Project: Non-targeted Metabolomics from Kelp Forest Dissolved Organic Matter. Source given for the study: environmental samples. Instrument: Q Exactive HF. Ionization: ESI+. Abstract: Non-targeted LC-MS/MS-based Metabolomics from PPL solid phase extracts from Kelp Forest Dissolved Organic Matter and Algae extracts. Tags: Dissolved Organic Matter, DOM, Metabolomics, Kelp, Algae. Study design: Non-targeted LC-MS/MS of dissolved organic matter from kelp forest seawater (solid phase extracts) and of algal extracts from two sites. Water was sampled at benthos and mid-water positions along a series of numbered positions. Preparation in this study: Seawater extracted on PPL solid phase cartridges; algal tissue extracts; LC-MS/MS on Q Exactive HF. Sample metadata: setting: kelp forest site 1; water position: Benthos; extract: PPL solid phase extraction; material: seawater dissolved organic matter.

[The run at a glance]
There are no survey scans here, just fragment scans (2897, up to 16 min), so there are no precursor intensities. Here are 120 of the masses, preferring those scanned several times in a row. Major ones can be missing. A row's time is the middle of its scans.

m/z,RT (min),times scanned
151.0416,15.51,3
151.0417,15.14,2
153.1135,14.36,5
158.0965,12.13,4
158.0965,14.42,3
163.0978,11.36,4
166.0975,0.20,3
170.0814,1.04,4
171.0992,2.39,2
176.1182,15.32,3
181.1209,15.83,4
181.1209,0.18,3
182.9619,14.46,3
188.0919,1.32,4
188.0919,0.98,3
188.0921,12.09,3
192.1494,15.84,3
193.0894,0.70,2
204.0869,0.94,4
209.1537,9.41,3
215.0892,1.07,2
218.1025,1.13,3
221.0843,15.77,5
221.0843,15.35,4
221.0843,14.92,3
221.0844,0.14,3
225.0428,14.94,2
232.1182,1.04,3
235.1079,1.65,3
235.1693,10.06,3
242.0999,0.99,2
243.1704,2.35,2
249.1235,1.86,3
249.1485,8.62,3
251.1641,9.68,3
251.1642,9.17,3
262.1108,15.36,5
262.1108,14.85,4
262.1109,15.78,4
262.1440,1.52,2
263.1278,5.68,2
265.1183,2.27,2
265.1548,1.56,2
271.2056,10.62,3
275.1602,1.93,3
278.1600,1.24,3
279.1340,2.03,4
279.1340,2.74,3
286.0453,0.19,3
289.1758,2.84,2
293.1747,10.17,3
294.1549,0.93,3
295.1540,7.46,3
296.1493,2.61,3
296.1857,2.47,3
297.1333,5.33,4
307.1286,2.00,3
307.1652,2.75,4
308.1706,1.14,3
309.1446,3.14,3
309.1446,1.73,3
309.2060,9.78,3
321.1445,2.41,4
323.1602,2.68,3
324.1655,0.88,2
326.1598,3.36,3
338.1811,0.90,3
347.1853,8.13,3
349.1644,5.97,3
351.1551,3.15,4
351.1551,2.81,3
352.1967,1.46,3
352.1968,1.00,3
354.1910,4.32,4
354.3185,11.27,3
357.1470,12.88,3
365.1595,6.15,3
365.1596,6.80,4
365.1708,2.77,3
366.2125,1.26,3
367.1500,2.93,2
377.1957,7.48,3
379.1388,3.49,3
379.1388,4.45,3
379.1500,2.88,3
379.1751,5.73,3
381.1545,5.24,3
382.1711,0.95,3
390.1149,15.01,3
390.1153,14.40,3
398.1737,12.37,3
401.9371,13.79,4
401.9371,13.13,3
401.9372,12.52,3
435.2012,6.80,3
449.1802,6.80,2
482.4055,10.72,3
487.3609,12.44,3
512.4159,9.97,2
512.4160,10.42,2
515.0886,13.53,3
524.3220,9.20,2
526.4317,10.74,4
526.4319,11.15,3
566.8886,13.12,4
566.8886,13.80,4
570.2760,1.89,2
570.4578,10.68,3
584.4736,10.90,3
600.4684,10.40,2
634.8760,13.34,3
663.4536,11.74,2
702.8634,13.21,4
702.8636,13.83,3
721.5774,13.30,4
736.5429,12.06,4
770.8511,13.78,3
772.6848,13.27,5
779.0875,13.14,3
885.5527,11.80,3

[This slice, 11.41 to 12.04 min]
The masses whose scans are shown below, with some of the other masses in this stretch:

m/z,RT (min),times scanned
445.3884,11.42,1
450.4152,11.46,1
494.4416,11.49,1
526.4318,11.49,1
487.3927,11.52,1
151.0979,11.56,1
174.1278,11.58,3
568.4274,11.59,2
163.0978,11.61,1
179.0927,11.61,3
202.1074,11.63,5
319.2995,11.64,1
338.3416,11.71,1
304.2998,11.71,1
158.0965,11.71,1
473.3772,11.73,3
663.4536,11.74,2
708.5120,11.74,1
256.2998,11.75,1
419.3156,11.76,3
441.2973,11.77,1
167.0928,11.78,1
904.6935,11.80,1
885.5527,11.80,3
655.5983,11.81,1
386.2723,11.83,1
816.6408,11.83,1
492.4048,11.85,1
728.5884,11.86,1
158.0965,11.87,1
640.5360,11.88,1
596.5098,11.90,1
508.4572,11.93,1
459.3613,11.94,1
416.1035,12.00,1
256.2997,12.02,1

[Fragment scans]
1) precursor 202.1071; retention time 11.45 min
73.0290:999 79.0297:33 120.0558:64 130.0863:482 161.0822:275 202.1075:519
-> Composition C9H16NO4+; not identified further. Confidence 0.96. Class: Carboxylic acids and derivatives. This scan alone may not settle the call.
Assigned peaks:
- 73.0290 C3H5O2+
- 130.0863 C6H12NO2+
- 202.1075 C9H16NO4+ precursor

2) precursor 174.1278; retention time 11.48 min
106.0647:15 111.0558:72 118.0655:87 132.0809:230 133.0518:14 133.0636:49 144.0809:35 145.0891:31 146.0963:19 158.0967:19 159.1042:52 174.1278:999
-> [M+H]+ of C12H15N, probably 2,2,4-Trimethyl-1,2-dihydroquinoline, CC1=CC(C)(C)Nc2ccccc21. Confidence 0.84. Class: Quinolines and derivatives.
Chance of each structure for C12H15N [M+H]+:
- 2,2,4-Trimethyl-1,2-dihydroquinoline, CC1=CC(C)(C)Nc2ccccc21, p=0.84
- something else, p=0.16
Assigned peaks:
- 106.0647 C7H8N+
- 118.0655 C8H8N+
- 132.0809 C9H10N+
- 144.0809 C10H10N+
- 145.0891 C10H11N+•
- 146.0963 C10H12N+
- 158.0967 C11H12N+
- 159.1042 C11H13N+•
- 174.1278 C12H16N+ precursor

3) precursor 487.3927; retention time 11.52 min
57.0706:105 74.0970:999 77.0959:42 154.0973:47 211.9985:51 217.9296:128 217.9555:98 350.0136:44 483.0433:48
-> By mass alone: 74.0970 C4H12N+. Ranked ion formulas (unconfirmed): C27H55N2O3S+, score 0.13.

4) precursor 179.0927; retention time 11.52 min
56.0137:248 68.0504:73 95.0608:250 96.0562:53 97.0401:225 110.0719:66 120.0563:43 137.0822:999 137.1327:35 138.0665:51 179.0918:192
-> Likely formula C8H10N4O ([M+H]+, ion C8H11N4O+). Confidence 0.90. Class: Azoles.
Chance of each structure for C8H10N4O [M+H]+:
- 5-methyl-3-[(4-methylpyrazol-1-yl)methyl]-1,2,4-oxadiazole, Cc1cnn(Cc2noc(C)n2)c1, p=0.11
- 5-methyl-3-[(5-methylpyrazol-1-yl)methyl]-1,2,4-oxadiazole, Cc1nc(Cn2nccc2C)no1, p=0.05
- 5-methyl-3-[(3-methylpyrazol-1-yl)methyl]-1,2,4-oxadiazole, Cc1ccn(Cc2noc(C)n2)n1, p=0.04
- something else, p=0.80
Assigned peaks:
- 56.0137 C2H2NO+
- 68.0504 C4H6N+
- 95.0608 C5H7N2+
- 96.0562 C4H6N3+
- 97.0401 C4H5N2O+
- 110.0719 C5H8N3+
- 120.0563 C6H6N3+
- 137.0822 C6H9N4+
- 138.0665 C6H8N3O+
- 179.0918 C8H11N4O+ precursor

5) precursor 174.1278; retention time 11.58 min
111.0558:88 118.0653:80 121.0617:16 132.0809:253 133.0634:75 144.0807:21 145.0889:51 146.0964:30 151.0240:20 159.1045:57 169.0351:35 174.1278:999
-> [M+H]+ of C12H15N, probably 2,2,4-Trimethyl-1,2-dihydroquinoline, CC1=CC(C)(C)Nc2ccccc21. Confidence 0.84. Class: Quinolines and derivatives.
Chance of each structure for C12H15N [M+H]+:
- 2,2,4-Trimethyl-1,2-dihydroquinoline, CC1=CC(C)(C)Nc2ccccc21, p=0.84
- something else, p=0.16
Assigned peaks:
- 118.0653 C8H8N+
- 132.0809 C9H10N+
- 144.0807 C10H10N+
- 145.0889 C10H11N+•
- 146.0964 C10H12N+
- 159.1045 C11H13N+•
- 174.1278 C12H16N+ precursor

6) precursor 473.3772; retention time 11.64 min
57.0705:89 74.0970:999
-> By mass alone: 74.0970 C4H12N+. Ranked ion formulas (unconfirmed): C26H53N2O3S+, score 0.18.

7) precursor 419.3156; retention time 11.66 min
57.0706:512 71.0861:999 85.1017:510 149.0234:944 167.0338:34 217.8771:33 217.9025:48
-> Likely formula C26H42O4 ([M+H]+, ion C26H43O4+). Confidence 0.98. Class: Benzene and substituted derivatives.
Assigned peaks:
- 57.0706 C4H9+
- 71.0861 C5H11+
- 85.1017 C6H13+
- 149.0234 C8H5O3+

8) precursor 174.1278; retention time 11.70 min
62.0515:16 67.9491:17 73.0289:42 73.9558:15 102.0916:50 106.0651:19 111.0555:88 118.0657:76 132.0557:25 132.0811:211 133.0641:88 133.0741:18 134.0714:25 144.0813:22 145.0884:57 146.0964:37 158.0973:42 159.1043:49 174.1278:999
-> [M+H]+ of C12H15N, probably 2,2,4-Trimethyl-1,2-dihydroquinoline, CC1=CC(C)(C)Nc2ccccc21. Confidence 0.83. Class: Quinolines and derivatives.
Chance of each structure for C12H15N [M+H]+:
- 2,2,4-Trimethyl-1,2-dihydroquinoline, CC1=CC(C)(C)Nc2ccccc21, p=0.83
- something else, p=0.17
Assigned peaks:
- 106.0651 C7H8N+
- 118.0657 C8H8N+
- 132.0811 C9H10N+
- 144.0813 C10H10N+
- 145.0884 C10H11N+•
- 146.0964 C10H12N+
- 158.0973 C11H12N+
- 159.1043 C11H13N+•
- 174.1278 C12H16N+ precursor

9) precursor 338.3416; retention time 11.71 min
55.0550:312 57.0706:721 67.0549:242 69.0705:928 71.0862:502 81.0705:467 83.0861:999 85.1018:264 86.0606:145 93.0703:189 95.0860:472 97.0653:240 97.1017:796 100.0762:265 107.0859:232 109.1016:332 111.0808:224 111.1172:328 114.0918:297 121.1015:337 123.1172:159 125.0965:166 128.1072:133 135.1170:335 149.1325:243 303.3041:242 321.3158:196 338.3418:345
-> Likely formula C22H43NO ([M+H]+, ion C22H44NO+). Confidence 0.94.
Assigned peaks:
- 55.0550 C4H7+
- 57.0706 C4H9+
- 67.0549 C5H7+
- 69.0705 C5H9+
- 71.0862 C5H11+
- 81.0705 C6H9+
- 83.0861 C6H11+
- 85.1018 C6H13+
- 86.0606 C4H8NO+
- 93.0703 C7H9+
- 95.0860 C7H11+
- 97.0653 C6H9O+
- 97.1017 C7H13+
- 100.0762 C5H10NO+
- 107.0859 C8H11+
- 109.1016 C8H13+
- 111.0808 C7H11O+
- 111.1172 C8H15+
- 114.0918 C6H12NO+
- 121.1015 C9H13+
- 123.1172 C9H15+
- 125.0965 C8H13O+
- 128.1072 C7H14NO+
- 135.1170 C10H15+
- 149.1325 C11H17+
- 321.3158 C22H41O+
- 338.3418 C22H44NO+ precursor

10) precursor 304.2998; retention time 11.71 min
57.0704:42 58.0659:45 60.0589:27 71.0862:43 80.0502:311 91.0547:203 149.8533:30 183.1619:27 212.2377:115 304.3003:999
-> [M]+ of C21H38N; a weak lead is Benzododecinium, CCCCCCCCCCCC[N+](C)(C)Cc1ccccc1 or something close to it. Confidence 0.70.
Assigned peaks:
- 57.0704 C4H9+
- 58.0659 C3H8N+
- 71.0862 C5H11+
- 80.0502 C5H6N+
- 91.0547 C7H7+
- 212.2377 C14H30N+
- 304.3003 C21H38N+ precursor

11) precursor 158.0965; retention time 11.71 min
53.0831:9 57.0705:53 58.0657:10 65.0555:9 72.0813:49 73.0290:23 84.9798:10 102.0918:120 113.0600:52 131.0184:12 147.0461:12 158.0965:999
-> Ion formula probably C11H12N+. Possibly formed in the source.

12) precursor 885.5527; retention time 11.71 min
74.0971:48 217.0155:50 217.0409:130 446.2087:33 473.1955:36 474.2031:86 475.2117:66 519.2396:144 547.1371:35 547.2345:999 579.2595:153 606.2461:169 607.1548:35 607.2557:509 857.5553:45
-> [M+H]+ of C55H72N4O6; a weak lead is Pheophytin-b, C=Cc1c(C)c2cc3nc(c4c5[nH]c(cc6nc(cc1[nH]2)C(C=O)=C6CC)c(C)c5C(=O)C4C(=O)OC)C(CCC(=O)OCC=C(C)CCCC(C)CCCC(C)CCCC(C)C)C3C or something close to it. Confidence 0.64.
Assigned peaks:
- 74.0971 C4H12N+
- 474.2031 C27H28N3O5+
- 475.2117 C29H31O6+
- 519.2396 C32H31N4O3+
- 547.2345 C33H31N4O4+
- 607.2557 C35H35N4O6+

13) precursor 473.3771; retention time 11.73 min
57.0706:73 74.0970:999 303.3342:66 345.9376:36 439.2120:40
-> By mass alone: 74.0970 C4H12N+. Ranked ion formulas (unconfirmed): C26H53N2O3S+, score 0.15.

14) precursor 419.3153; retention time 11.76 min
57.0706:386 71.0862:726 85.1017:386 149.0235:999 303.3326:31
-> Likely formula C26H42O4 ([M+H]+, ion C26H43O4+). Confidence 0.99.
Assigned peaks:
- 57.0706 C4H9+
- 71.0862 C5H11+
- 85.1017 C6H13+
- 149.0235 C8H5O3+

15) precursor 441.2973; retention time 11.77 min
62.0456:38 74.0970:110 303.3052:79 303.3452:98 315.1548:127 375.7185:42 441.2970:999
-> Composition C26H42NaO4+; not identified further. This scan alone may not settle the call.

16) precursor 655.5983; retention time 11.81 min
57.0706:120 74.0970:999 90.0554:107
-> By mass alone: 90.0554 C3H8NO2+, 74.0970 C4H12N+. Ranked ion formulas (unconfirmed): C39H79N2O5+, score 0.24.

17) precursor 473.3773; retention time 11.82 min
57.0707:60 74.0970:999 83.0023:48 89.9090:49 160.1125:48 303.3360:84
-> By mass alone: 74.0970 C4H12N+. Ranked ion formulas (unconfirmed): C26H53N2O3S+, score 0.21.

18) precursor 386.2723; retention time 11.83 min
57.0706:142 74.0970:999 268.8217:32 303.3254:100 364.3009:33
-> Ranked ion formulas (unconfirmed): C21H40NO3S+, score 0.54. Top candidate: [M+H]+ of C21H39NO3S. Under C21H40NO3S+: fragments: 74.0970 C4H12N+, 57.0706 C4H9+.

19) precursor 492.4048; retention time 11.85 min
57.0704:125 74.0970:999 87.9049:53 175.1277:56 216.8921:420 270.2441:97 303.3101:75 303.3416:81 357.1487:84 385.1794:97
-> By mass alone: 74.0970 C4H12N+, 57.0704 C4H9+.

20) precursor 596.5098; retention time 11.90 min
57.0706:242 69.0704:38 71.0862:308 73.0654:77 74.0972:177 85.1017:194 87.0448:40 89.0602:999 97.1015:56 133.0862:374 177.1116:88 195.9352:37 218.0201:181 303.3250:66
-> Likely formula C32H66O8 ([M+NH4]+, ion C32H70NO8+). Confidence 0.84. Class: Organooxygen compounds.
Chance of each structure for C32H66O8 [M+NH4]+:
- CCCCCCCCCCCCCCCCCCOCCOCCOCCOCCOCCOCCOCCO, p=0.49
- something else, p=0.51
Assigned peaks:
- 57.0706 C4H9+
- 71.0862 C5H11+
- 73.0654 C4H9O+
- 85.1017 C6H13+
- 97.1015 C7H13+

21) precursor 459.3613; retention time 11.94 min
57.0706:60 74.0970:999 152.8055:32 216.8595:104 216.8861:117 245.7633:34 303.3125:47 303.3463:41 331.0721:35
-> By mass alone: 74.0970 C4H12N+. Ranked ion formulas (unconfirmed): C25H51N2O3S+, score 0.09.

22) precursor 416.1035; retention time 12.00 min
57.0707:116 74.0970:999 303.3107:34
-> By mass alone: 74.0970 C4H12N+. Ranked ion formulas (unconfirmed): C13H22NO14+, score 0.47.

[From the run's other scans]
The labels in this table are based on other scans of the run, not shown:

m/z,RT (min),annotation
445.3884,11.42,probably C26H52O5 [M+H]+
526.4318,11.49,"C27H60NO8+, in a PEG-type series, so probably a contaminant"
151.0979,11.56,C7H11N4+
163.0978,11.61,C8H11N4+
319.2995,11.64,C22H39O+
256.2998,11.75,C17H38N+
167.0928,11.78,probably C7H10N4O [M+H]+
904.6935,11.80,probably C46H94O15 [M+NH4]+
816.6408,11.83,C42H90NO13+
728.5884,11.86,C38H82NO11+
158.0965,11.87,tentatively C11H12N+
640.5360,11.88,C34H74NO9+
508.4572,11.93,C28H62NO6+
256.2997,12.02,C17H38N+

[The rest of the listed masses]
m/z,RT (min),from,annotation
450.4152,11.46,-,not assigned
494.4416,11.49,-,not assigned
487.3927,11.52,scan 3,not assigned
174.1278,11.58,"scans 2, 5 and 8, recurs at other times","likely 2,2,4-Trimethyl-1,2-dihydroquinoline, C12H15N [M+H]+, usually a lab contaminant (perhaps background, or a peak's tail)"
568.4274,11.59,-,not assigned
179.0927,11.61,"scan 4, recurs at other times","probably C8H10N4O [M+H]+ (perhaps background, or a peak's tail)"
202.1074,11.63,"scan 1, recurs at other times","probably C9H16NO4+ (perhaps background, or a peak's tail)"
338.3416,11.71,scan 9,probably C22H43NO [M+H]+
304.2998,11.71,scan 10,"tentatively Benzododecinium or an isomer, C21H38N [M]+, usually a lab contaminant"
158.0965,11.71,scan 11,tentatively C11H12N+
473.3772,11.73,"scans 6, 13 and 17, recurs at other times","not assigned (perhaps background, or a peak's tail)"
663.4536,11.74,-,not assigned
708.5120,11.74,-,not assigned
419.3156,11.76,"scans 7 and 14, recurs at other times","probably C26H42O4 [M+H]+ (perhaps background, or a peak's tail)"
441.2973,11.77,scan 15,probably C26H42NaO4+
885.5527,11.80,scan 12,"tentatively Pheophytin-b or an isomer, C55H72N4O6 [M+H]+"
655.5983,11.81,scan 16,not assigned
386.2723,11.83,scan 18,not assigned
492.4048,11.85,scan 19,not assigned
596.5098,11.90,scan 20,probably C32H66O8 [M+NH4]+
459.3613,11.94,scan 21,not assigned
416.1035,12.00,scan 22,not assigned